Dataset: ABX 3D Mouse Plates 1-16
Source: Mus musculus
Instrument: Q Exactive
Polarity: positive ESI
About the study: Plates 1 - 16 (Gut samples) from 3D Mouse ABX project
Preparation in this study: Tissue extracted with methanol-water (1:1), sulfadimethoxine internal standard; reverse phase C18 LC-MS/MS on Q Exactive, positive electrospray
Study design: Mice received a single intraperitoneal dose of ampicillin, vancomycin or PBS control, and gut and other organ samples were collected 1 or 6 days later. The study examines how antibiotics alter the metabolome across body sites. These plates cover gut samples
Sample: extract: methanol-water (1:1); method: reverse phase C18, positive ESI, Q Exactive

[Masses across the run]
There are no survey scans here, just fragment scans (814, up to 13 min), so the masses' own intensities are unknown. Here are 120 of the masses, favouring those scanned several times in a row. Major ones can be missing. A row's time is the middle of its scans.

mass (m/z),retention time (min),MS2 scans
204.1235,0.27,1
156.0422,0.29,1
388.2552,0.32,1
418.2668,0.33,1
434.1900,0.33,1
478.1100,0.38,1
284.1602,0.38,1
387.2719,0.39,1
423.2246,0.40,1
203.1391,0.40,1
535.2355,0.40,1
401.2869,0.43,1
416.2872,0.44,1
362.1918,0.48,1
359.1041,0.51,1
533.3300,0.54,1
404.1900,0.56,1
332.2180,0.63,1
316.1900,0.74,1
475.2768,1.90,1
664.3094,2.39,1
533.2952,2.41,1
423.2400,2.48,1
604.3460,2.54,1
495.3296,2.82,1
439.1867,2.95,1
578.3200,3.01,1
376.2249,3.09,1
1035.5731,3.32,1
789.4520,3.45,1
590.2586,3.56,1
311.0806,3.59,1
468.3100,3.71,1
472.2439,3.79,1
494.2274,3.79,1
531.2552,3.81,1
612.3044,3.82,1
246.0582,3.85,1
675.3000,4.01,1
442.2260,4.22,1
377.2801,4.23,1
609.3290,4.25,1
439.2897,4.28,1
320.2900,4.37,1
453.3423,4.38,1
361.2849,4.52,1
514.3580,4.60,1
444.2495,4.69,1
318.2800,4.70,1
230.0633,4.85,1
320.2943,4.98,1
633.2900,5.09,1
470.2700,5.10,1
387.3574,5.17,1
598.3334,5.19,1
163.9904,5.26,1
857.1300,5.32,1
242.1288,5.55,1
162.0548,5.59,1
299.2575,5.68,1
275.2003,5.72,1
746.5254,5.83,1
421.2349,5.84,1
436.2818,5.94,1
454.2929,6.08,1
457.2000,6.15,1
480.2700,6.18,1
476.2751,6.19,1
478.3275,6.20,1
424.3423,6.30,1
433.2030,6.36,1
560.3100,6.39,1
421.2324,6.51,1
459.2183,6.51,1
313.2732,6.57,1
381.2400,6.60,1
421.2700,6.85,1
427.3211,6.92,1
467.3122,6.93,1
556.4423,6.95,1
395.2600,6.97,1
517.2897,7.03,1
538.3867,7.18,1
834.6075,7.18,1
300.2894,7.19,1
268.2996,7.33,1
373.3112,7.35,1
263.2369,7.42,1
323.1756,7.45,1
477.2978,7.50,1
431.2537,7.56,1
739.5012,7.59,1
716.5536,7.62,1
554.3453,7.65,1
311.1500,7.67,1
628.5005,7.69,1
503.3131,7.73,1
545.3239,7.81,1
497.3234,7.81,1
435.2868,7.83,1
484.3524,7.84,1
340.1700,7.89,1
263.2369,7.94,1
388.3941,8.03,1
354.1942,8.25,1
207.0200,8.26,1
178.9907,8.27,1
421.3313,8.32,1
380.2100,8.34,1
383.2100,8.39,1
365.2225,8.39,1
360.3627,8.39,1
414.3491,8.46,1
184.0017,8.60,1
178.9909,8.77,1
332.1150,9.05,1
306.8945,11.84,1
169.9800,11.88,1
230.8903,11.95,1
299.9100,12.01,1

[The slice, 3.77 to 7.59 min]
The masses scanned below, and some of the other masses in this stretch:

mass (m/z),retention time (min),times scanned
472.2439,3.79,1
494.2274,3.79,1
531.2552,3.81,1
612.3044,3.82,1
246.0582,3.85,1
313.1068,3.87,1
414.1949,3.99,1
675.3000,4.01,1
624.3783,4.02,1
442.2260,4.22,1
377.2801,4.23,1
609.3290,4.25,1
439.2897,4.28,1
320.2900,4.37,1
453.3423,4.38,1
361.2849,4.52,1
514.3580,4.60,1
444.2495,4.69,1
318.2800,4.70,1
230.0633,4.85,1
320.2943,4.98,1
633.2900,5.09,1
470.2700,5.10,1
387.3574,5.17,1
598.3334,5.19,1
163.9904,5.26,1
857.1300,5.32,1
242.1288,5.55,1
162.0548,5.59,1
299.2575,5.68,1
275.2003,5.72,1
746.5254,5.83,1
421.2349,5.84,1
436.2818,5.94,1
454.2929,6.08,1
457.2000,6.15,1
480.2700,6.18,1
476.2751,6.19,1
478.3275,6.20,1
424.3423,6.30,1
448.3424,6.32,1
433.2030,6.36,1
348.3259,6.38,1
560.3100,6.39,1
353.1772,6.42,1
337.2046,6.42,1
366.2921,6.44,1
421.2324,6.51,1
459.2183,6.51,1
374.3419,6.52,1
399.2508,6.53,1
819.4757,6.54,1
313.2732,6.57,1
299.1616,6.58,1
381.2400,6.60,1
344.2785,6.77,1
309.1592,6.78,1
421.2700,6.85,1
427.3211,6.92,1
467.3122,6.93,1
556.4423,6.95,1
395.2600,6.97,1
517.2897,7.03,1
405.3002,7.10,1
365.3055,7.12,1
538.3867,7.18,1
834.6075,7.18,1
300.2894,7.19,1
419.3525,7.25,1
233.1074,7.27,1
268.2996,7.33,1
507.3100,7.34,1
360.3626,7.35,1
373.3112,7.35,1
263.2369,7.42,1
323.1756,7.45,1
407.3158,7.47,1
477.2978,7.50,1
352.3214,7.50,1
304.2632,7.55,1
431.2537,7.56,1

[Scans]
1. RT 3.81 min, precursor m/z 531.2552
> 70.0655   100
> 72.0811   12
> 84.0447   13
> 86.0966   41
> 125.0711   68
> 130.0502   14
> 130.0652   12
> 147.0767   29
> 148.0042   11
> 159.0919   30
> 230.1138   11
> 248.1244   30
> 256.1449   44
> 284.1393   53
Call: C25H35N6O7+; most likely C25H34N6O7 as [M+H]+. No structure assigned.
Ranked candidates for C25H34N6O7 [M+H]+: CC(O)C(NC(=O)C(Cc1c[nH]c2ccccc12)NC(=O)C1CCCN1)C(=O)NC(CCC(N)=O)C(=O)O (in silico), p=0.19; none of these, p=0.81
Assigned peaks: m/z 70.0655 C4H8N+; m/z 72.0811 C4H10N+; m/z 84.0447 C4H6NO+; m/z 86.0966 C5H12N+; m/z 125.0711 C6H9N2O+; m/z 130.0502 C5H8NO3+; m/z 130.0652 C9H8N+; m/z 147.0767 C5H11N2O3+; m/z 159.0919 C10H11N2+; m/z 230.1138 C9H16N3O4+; m/z 248.1244 C9H18N3O5+; m/z 256.1449 C15H18N3O+; m/z 284.1393 C16H18N3O2+

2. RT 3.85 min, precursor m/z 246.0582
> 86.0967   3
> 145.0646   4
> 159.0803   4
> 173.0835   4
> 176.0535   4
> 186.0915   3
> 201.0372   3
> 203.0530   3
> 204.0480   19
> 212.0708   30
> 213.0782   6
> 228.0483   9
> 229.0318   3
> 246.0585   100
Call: C13H12NO2S+; most likely C13H11NO2S as [M+H]+. No structure assigned.
Assigned peaks: m/z 145.0646 C10H9O+; m/z 159.0803 C11H11O+; m/z 173.0835 C11H11NO+•; m/z 176.0535 C10H10NS+; m/z 186.0915 C12H12NO+; m/z 201.0372 C12H9OS+; m/z 203.0530 C12H11OS+; m/z 204.0480 C11H10NOS+; m/z 212.0708 C13H10NO2+; m/z 213.0782 C13H11NO2+•; m/z 228.0483 C13H10NOS+; m/z 229.0318 C13H9O2S+; m/z 246.0585 precursor

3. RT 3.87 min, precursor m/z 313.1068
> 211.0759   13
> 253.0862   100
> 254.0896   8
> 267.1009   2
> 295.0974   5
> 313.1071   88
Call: Tentative composition C18H17O5+.
Assigned peaks: m/z 211.0759 C14H11O2+; m/z 253.0862 C16H13O3+; m/z 295.0974 C18H15O4+; m/z 313.1071 precursor

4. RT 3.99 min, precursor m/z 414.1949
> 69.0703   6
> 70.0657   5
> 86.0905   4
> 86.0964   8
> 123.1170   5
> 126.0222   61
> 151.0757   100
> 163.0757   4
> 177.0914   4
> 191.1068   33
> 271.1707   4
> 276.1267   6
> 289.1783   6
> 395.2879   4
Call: C20H32NO6S+; most likely C20H31NO6S as [M+H]+. No structure assigned.
Ranked candidates for C20H31NO6S [M+H]+: Cc1c(O)cc2c(c1C)OC(C)(CCCC(C)C(=O)NCCS(=O)(=O)O)CC2 (in silico), p=0.21; none of these, p=0.79
Assigned peaks: m/z 69.0703 C5H9+; m/z 70.0657 C4H8N+; m/z 86.0964 C5H12N+; m/z 123.1170 C9H15+; m/z 126.0222 C2H8NO3S+; m/z 151.0757 C9H11O2+; m/z 163.0757 C10H11O2+; m/z 177.0914 C11H13O2+; m/z 191.1068 C12H15O2+; m/z 271.1707 C18H23O2+; m/z 276.1267 C12H22NO4S+

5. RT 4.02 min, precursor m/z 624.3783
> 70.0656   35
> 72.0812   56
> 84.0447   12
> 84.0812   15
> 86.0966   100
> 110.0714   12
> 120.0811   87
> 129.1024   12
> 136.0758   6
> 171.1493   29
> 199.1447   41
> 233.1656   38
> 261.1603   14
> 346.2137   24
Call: C34H50N5O6+; most likely C34H49N5O6 as [M+H]+. No structure assigned.
Ranked candidates for C34H49N5O6 [M+H]+: CCC(C)C(NC(=O)C(Cc1ccccc1)NC(=O)C(NC(=O)C(N)C(C)C)C(C)C)C(=O)NC(Cc1ccccc1)C(=O)O (in silico), p=0.18; none of these, p=0.82
Assigned peaks: m/z 70.0656 C4H8N+; m/z 72.0812 C4H10N+; m/z 84.0447 C4H6NO+; m/z 84.0812 C5H10N+; m/z 86.0966 C5H12N+; m/z 110.0714 C5H8N3+; m/z 120.0811 C8H10N+; m/z 129.1024 C6H13N2O+; m/z 136.0758 C8H10NO+; m/z 171.1493 C9H19N2O+; m/z 199.1447 C10H19N2O2+; m/z 233.1656 C14H21N2O+; m/z 261.1603 C15H21N2O2+; m/z 346.2137 C19H28N3O3+

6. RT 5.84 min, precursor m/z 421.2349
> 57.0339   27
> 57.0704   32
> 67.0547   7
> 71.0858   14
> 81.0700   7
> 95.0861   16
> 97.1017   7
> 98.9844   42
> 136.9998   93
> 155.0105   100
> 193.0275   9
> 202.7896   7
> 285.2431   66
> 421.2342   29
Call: Probably LPG 14:0, C20H41O9P, as [M+H-2H2O]+.
Assigned peaks: m/z 57.0339 C3H5O+; m/z 57.0704 C4H9+; m/z 67.0547 C5H7+; m/z 71.0858 C5H11+; m/z 81.0700 C6H9+; m/z 95.0861 C7H11+; m/z 97.1017 C7H13+; m/z 98.9844 H4O4P+; m/z 136.9998 C3H6O4P+; m/z 155.0105 C3H8O5P+; m/z 285.2431 C17H33O3+; m/z 421.2342 precursor

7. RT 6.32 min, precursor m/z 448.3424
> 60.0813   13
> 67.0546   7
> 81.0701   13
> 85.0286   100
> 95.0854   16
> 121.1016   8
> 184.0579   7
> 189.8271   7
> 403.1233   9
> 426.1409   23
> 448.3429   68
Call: The ion is C27H46NO4+.
Assigned peaks: m/z 60.0813 C3H10N+; m/z 67.0546 C5H7+; m/z 81.0701 C6H9+; m/z 85.0286 C4H5O2+; m/z 95.0854 C7H11+; m/z 121.1016 C9H13+; m/z 448.3429 precursor

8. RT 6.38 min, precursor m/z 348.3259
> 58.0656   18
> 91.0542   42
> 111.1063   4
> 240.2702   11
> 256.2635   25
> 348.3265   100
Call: The ion is C23H42NO+. Class: Benzene and substituted derivatives.
Assigned peaks: m/z 58.0656 C3H8N+; m/z 91.0542 C7H7+; m/z 256.2635 C16H34NO+; m/z 348.3265 precursor

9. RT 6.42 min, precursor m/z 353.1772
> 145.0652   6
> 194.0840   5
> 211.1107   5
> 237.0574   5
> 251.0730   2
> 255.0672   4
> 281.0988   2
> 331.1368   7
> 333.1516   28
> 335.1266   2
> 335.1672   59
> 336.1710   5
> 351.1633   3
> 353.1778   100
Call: Level 4: C20H21FN4O | [M+H]+.
Assigned peaks: m/z 145.0652 C10H9O+; m/z 237.0574 C13H6FN4+; m/z 255.0672 C13H8FN4O+; m/z 335.1672 C20H20FN4+; m/z 353.1778 precursor

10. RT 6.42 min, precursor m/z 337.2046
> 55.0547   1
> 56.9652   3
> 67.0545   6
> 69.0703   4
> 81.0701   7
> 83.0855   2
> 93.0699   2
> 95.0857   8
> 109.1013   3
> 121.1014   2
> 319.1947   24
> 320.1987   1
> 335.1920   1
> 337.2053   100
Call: Mass differences fit H2O to 319.1947. Small ions: 121.1014 C9H13+, 109.1013 C8H13+, 95.0857 C7H11+, 93.0699 C7H9+, 83.0855 C6H11+, 81.0701 C6H9+, 69.0703 C5H9+, 67.0545 C5H7+. Tentative formulas, best first: C16H33O5S+, score 0.25.

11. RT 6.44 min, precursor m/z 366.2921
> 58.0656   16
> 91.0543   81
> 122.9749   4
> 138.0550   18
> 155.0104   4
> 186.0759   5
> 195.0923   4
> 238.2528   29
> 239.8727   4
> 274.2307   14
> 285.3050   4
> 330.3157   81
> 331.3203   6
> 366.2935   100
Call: Tentative composition C23H41ClN+.
Assigned peaks: m/z 58.0656 C3H8N+; m/z 91.0543 C7H7+; m/z 238.2528 C16H32N+; m/z 274.2307 C16H33ClN+; m/z 330.3157 C23H40N+; m/z 366.2935 precursor

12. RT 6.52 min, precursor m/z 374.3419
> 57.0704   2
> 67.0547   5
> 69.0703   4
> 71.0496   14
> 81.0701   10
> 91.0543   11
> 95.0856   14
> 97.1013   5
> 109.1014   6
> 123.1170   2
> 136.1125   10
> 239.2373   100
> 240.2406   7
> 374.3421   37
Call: C25H44NO+; most likely C25H44NO as [M]+. No structure assigned.
Ranked candidates for C25H44NO [M]+: CCCCCCCCCCCC(=O)CCCC[N+](C)(C)Cc1ccccc1 (in silico), p=0.15; CCCCCCCCCCCCC(=O)CCC[N+](C)(C)Cc1ccccc1 (in silico), p=0.06; none of these, p=0.79
Assigned peaks: m/z 67.0547 C5H7+; m/z 71.0496 C4H7O+; m/z 81.0701 C6H9+; m/z 91.0543 C7H7+; m/z 95.0856 C7H11+; m/z 97.1013 C7H13+; m/z 109.1014 C8H13+; m/z 136.1125 C9H14N+; m/z 239.2373 C16H31O+; m/z 374.3421 precursor

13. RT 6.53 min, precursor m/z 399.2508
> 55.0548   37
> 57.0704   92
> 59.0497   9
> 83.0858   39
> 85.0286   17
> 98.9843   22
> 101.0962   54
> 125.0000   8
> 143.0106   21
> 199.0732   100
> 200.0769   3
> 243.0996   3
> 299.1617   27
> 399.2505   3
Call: C18H39O7P, seen as [M+H]+; assigned to Tri(butoxyethyl)phosphate, CCCCOCCOP(=O)(OCCOCCCC)OCCOCCCC.
Ranked candidates for C18H39O7P [M+H]+: Tri(butoxyethyl)phosphate, CCCCOCCOP(=O)(OCCOCCCC)OCCOCCCC, p=0.97; none of these, p=0.03
Assigned peaks: m/z 55.0548 C4H7+; m/z 57.0704 C4H9+; m/z 59.0497 C3H7O+; m/z 83.0858 C6H11+; m/z 85.0286 C4H5O2+; m/z 98.9843 H4O4P+; m/z 101.0962 C6H13O+; m/z 125.0000 C2H6O4P+; m/z 143.0106 C2H8O5P+; m/z 199.0732 C6H16O5P+; m/z 299.1617 C12H28O6P+; m/z 399.2505 precursor

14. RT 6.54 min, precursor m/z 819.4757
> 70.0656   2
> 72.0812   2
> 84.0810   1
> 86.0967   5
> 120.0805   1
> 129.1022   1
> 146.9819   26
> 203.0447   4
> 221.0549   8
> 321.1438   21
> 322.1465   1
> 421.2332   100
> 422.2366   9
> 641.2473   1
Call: Comes out with scan 13, and together they fit one molecule, C18H39O7P, as [M+H]+ there and [2M+Na]+ here. That would make the ion C36H78NaO14P2+.
Assigned peaks: m/z 221.0549 C6H15NaO5P+; m/z 321.1438 C12H27NaO6P+; m/z 421.2332 C18H39NaO7P+

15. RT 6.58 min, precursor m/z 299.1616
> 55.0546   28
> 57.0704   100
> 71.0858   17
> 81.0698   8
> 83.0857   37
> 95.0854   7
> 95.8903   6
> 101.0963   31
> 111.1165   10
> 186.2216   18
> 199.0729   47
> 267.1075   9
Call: Likely Bis(2-butoxyethyl) hydrogen phosphate, CCCCOCCOP(=O)(O)OCCOCCCC (C12H27O6P, [M+H]+).
Ranked candidates for C12H27O6P [M+H]+: Bis(2-butoxyethyl) hydrogen phosphate, CCCCOCCOP(=O)(O)OCCOCCCC, p=0.77; bis[2-(2-methylpropoxy)ethyl] hydrogen phosphate, CC(C)COCCOP(=O)(O)OCCOCC(C)C, p=0.05; none of these, p=0.18
Assigned peaks: m/z 55.0546 C4H7+; m/z 57.0704 C4H9+; m/z 71.0858 C5H11+; m/z 81.0698 C6H9+; m/z 83.0857 C6H11+; m/z 95.0854 C7H11+; m/z 101.0963 C6H13O+; m/z 111.1165 C8H15+; m/z 199.0729 C6H16O5P+

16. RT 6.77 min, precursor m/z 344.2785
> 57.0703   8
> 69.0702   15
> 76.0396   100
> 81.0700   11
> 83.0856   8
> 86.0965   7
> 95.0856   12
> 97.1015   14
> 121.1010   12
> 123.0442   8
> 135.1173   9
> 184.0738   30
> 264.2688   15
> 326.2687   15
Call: The ion is C19H38NO4+.
Assigned peaks: m/z 57.0703 C4H9+; m/z 69.0702 C5H9+; m/z 76.0396 C2H6NO2+; m/z 81.0700 C6H9+; m/z 83.0856 C6H11+; m/z 86.0965 C5H12N+; m/z 95.0856 C7H11+; m/z 97.1015 C7H13+; m/z 121.1010 C9H13+; m/z 123.0442 C7H7O2+; m/z 135.1173 C10H15+; m/z 264.2688 C18H34N+; m/z 326.2687 C19H36NO3+

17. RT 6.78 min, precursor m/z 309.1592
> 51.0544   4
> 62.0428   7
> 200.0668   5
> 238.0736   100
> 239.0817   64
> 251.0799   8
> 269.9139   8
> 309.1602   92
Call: C19H21N2O2+; most likely C19H20N2O2 as [M+H]+. No structure assigned. Class: Anthracenes.
Ranked candidates for C19H20N2O2 [M+H]+: 1-amino-4-(pentylamino)anthracene-9,10-dione, CCCCCNc1ccc(N)c2c1C(=O)c1ccccc1C2=O, p=0.07; CC(C)CCNc1ccc(N)c2c1C(=O)c1ccccc1C2=O (in silico), p=0.05; none of these, p=0.88
Assigned peaks: m/z 238.0736 C14H10N2O2+•; m/z 239.0817 C14H11N2O2+; m/z 309.1602 precursor

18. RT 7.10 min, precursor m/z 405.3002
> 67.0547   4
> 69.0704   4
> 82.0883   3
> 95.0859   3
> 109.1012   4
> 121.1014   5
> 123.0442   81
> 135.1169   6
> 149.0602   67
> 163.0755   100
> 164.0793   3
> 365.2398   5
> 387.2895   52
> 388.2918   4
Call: The ion is C25H41O4+. Class: Fatty Acyls.
Assigned peaks: m/z 67.0547 C5H7+; m/z 121.1014 C9H13+; m/z 123.0442 C7H7O2+; m/z 135.1169 C10H15+; m/z 149.0602 C9H9O2+; m/z 163.0755 C10H11O2+; m/z 387.2895 C25H39O3+

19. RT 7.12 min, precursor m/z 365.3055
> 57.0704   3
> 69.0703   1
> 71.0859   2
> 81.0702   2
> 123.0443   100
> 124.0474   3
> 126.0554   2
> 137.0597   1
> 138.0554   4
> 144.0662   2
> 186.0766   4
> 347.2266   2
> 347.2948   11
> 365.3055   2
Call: C23H41O3+; most likely C23H40O3 as [M+H]+. No structure assigned. Class: Fatty Acyls.
Assigned peaks: m/z 123.0443 C7H7O2+; m/z 347.2948 C23H39O2+; m/z 365.3055 precursor

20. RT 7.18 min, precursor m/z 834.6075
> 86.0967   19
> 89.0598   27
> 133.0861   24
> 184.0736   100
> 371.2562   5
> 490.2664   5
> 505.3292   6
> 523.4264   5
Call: Small ions: 133.0861 C6H13O3+, 89.0598 C4H9O2+, 86.0967 C5H12N+. Often a marker: 133.0861 (polyethylene glycol unit), 89.0598 (polyethylene glycol unit); isomers are possible.

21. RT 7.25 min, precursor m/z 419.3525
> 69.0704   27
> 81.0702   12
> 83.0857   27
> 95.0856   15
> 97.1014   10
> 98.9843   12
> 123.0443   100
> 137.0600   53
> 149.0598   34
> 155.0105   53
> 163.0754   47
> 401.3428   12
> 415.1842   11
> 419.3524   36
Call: The ion is C27H47O3+.
Ranked candidates for C27H46O3 [M+H]+: 1-(3,5-dihydroxyphenyl)henicosan-2-one, CCCCCCCCCCCCCCCCCCCC(=O)Cc1cc(O)cc(O)c1, p=0.05; 2-(21-hydroxyhenicos-1-enyl)benzene-1,3-diol, OCCCCCCCCCCCCCCCCCCCC=Cc1c(O)cccc1O, p=0.03; OCCCCCCC=CCCCCCCCCCCCCCc1cc(O)cc(O)c1 (in silico), p=0.03; none of these, p=0.89
Assigned peaks: m/z 69.0704 C5H9+; m/z 81.0702 C6H9+; m/z 83.0857 C6H11+; m/z 95.0856 C7H11+; m/z 97.1014 C7H13+; m/z 123.0443 C7H7O2+; m/z 137.0600 C8H9O2+; m/z 149.0598 C9H9O2+; m/z 163.0754 C10H11O2+; m/z 401.3428 C27H45O2+; m/z 419.3524 precursor

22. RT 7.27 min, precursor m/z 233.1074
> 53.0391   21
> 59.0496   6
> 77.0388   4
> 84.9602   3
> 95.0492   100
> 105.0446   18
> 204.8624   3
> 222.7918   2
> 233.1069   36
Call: C16H13N2+; most likely C16H12N2 as [M+H]+. No structure assigned. Some main peaks are unassigned, so the spectrum may be mixed.

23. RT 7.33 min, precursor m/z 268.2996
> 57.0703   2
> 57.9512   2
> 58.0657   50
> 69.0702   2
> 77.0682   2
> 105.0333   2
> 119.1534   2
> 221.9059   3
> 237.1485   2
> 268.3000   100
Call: The ion is C18H38N+. May be an in-source fragment.
Assigned peaks: m/z 57.0703 C4H9+; m/z 58.0657 C3H8N+; m/z 268.3000 precursor

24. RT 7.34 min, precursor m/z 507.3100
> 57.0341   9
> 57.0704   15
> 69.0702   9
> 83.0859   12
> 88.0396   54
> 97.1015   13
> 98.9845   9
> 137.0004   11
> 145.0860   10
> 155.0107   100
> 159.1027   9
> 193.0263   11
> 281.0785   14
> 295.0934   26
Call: Tentative composition C25H48O8P+.
Assigned peaks: m/z 57.0341 C3H5O+; m/z 57.0704 C4H9+; m/z 69.0702 C5H9+; m/z 83.0859 C6H11+; m/z 97.1015 C7H13+; m/z 98.9845 H4O4P+; m/z 137.0004 C3H6O4P+; m/z 145.0860 C7H13O3+; m/z 155.0107 C3H8O5P+; m/z 159.1027 C8H15O3+; m/z 193.0263 C6H10O5P+; m/z 281.0785 C10H18O7P+; m/z 295.0934 C11H20O7P+

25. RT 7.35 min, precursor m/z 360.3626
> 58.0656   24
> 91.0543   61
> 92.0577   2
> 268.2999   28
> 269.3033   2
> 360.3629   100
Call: [M]+ of C25H46N: Cetalkonium, CCCCCCCCCCCCCCCC[N+](C)(C)Cc1ccccc1, or an isomer much like it. Class: Benzene and substituted derivatives.
Assigned peaks: m/z 58.0656 C3H8N+; m/z 91.0543 C7H7+; m/z 268.2999 C18H38N+; m/z 360.3629 precursor

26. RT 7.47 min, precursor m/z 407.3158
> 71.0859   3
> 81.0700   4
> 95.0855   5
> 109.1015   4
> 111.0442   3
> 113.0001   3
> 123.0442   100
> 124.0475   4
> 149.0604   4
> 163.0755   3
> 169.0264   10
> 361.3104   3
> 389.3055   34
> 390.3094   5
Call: C25H43O4+; most likely C25H42O4 as [M+H]+. No structure assigned.
Ranked candidates for C25H42O4 [M+H]+: O=C(O)CCCCCCCCCCCCCCCCCCc1cc(O)cc(O)c1 (in silico), p=0.11; none of these, p=0.89
Assigned peaks: m/z 95.0855 C7H11+; m/z 123.0442 C7H7O2+; m/z 389.3055 C25H41O3+

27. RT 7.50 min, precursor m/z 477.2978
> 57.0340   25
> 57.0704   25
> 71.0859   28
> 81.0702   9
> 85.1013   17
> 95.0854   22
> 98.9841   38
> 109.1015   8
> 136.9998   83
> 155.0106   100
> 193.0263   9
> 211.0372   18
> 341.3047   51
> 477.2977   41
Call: The ion is C24H46O7P+. This ion alone may not settle the call.
Assigned peaks: m/z 57.0340 C3H5O+; m/z 57.0704 C4H9+; m/z 71.0859 C5H11+; m/z 81.0702 C6H9+; m/z 85.1013 C6H13+; m/z 95.0854 C7H11+; m/z 98.9841 H4O4P+; m/z 109.1015 C8H13+; m/z 136.9998 C3H6O4P+; m/z 155.0106 C3H8O5P+; m/z 193.0263 C6H10O5P+; m/z 211.0372 C6H12O6P+; m/z 341.3047 C21H41O3+; m/z 477.2977 precursor

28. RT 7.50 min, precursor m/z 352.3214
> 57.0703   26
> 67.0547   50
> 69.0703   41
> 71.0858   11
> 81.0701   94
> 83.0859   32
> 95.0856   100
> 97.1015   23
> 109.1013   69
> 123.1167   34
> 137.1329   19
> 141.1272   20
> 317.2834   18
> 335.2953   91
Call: Tentatively the lipid FA 22:3 (C22H38O2, [M+NH4]+).
Assigned peaks: m/z 57.0703 C4H9+; m/z 67.0547 C5H7+; m/z 69.0703 C5H9+; m/z 71.0858 C5H11+; m/z 81.0701 C6H9+; m/z 83.0859 C6H11+; m/z 95.0856 C7H11+; m/z 97.1015 C7H13+; m/z 109.1013 C8H13+; m/z 123.1167 C9H15+; m/z 137.1329 C10H17+; m/z 141.1272 C9H17O+; m/z 317.2834 C22H37O+; m/z 335.2953 C22H39O2+

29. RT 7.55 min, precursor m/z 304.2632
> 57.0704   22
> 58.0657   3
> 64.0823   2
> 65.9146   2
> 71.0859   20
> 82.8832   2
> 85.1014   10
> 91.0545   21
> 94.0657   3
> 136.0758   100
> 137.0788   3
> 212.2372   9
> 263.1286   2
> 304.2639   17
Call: The ion is C20H34NO+.
Ranked candidates for C20H33NO [M+H]+: N-(4-dodecylphenyl)acetamide, CCCCCCCCCCCCc1ccc(NC(C)=O)cc1, p=0.10; none of these, p=0.90
Assigned peaks: m/z 57.0704 C4H9+; m/z 71.0859 C5H11+; m/z 85.1014 C6H13+; m/z 91.0545 C7H7+; m/z 136.0758 C8H10NO+; m/z 212.2372 C14H30N+; m/z 304.2639 precursor

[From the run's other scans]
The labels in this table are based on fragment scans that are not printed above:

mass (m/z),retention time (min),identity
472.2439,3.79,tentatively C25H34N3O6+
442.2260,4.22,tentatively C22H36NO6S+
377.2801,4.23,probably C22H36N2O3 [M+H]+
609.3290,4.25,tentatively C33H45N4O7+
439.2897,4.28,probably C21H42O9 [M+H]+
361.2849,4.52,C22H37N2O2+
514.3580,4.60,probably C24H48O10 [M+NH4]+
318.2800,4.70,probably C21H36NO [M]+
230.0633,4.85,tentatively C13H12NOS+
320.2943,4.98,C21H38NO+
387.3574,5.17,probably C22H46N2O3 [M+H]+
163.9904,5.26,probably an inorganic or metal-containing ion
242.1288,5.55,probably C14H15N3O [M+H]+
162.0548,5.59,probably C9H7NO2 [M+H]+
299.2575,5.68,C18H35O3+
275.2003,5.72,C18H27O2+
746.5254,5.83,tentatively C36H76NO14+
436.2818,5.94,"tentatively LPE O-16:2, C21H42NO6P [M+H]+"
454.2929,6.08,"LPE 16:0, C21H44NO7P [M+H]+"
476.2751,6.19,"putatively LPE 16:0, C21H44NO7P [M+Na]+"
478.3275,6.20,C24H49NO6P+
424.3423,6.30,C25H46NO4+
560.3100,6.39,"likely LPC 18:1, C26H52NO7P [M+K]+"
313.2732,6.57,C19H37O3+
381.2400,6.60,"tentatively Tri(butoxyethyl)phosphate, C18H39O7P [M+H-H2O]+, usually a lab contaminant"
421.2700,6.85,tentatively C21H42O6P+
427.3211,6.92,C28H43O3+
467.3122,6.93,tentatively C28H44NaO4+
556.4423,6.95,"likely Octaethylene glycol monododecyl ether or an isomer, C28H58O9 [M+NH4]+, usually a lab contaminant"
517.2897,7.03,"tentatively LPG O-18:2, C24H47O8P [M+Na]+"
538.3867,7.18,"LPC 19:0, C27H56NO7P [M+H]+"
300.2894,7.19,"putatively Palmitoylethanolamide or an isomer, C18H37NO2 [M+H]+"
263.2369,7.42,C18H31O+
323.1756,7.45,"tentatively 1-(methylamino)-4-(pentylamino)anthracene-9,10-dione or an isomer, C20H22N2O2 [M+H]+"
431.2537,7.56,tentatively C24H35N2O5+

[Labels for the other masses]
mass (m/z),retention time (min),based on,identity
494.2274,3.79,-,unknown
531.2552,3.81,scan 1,probably C25H34N6O7 [M+H]+
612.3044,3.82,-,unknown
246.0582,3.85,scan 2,probably C13H11NO2S [M+H]+
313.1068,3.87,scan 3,tentatively C18H17O5+
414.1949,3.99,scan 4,probably C20H31NO6S [M+H]+
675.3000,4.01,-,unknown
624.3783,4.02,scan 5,probably C34H49N5O6 [M+H]+
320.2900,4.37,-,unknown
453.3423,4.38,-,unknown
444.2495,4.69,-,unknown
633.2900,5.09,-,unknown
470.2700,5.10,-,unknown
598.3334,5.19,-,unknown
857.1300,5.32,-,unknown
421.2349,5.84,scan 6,"likely LPG 14:0, C20H41O9P [M+H-2H2O]+"
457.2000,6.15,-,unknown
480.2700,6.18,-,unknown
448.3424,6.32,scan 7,C27H46NO4+
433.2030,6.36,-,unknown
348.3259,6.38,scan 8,C23H42NO+
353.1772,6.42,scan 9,probably C20H21FN4O [M+H]+
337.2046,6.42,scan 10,unknown
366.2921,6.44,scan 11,tentatively C23H41ClN+
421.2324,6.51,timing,"probably [M+Na]+ of the molecule that gives 399.2508 (Tri(butoxyethyl)phosphate), usually a lab contaminant"
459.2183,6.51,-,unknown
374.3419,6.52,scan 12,probably C25H44NO [M]+
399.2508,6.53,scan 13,"Tri(butoxyethyl)phosphate, C18H39O7P [M+H]+, usually a lab contaminant"
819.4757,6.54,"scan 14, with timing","probably [2M+Na]+ of the molecule that gives 399.2508 (Tri(butoxyethyl)phosphate), usually a lab contaminant"
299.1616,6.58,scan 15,"likely Bis(2-butoxyethyl) hydrogen phosphate, C12H27O6P [M+H]+, usually a lab contaminant"
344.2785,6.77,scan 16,C19H38NO4+
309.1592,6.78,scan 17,probably C19H20N2O2 [M+H]+
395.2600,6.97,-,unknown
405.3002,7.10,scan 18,C25H41O4+
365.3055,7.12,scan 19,probably C23H40O3 [M+H]+
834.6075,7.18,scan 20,unknown
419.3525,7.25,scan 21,C27H47O3+
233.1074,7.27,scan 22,probably C16H12N2 [M+H]+ (the spectrum may be mixed)
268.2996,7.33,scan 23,C18H38N+
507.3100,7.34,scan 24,tentatively C25H48O8P+
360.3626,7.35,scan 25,"Cetalkonium or an isomer, C25H46N [M]+, usually a lab contaminant"
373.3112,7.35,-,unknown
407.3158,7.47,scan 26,probably C25H42O4 [M+H]+
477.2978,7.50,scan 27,probably C24H46O7P+
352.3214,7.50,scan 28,"tentatively FA 22:3, C22H38O2 [M+NH4]+"
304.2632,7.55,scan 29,C20H34NO+

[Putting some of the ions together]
- At 6.53 min, 3 masses probably come from one molecule, Tri(butoxyethyl)phosphate (C18H39O7P), usually a lab contaminant: 399.2508 [M+H]+, 421.2324 [M+Na]+ and 819.4757 [2M+Na]+.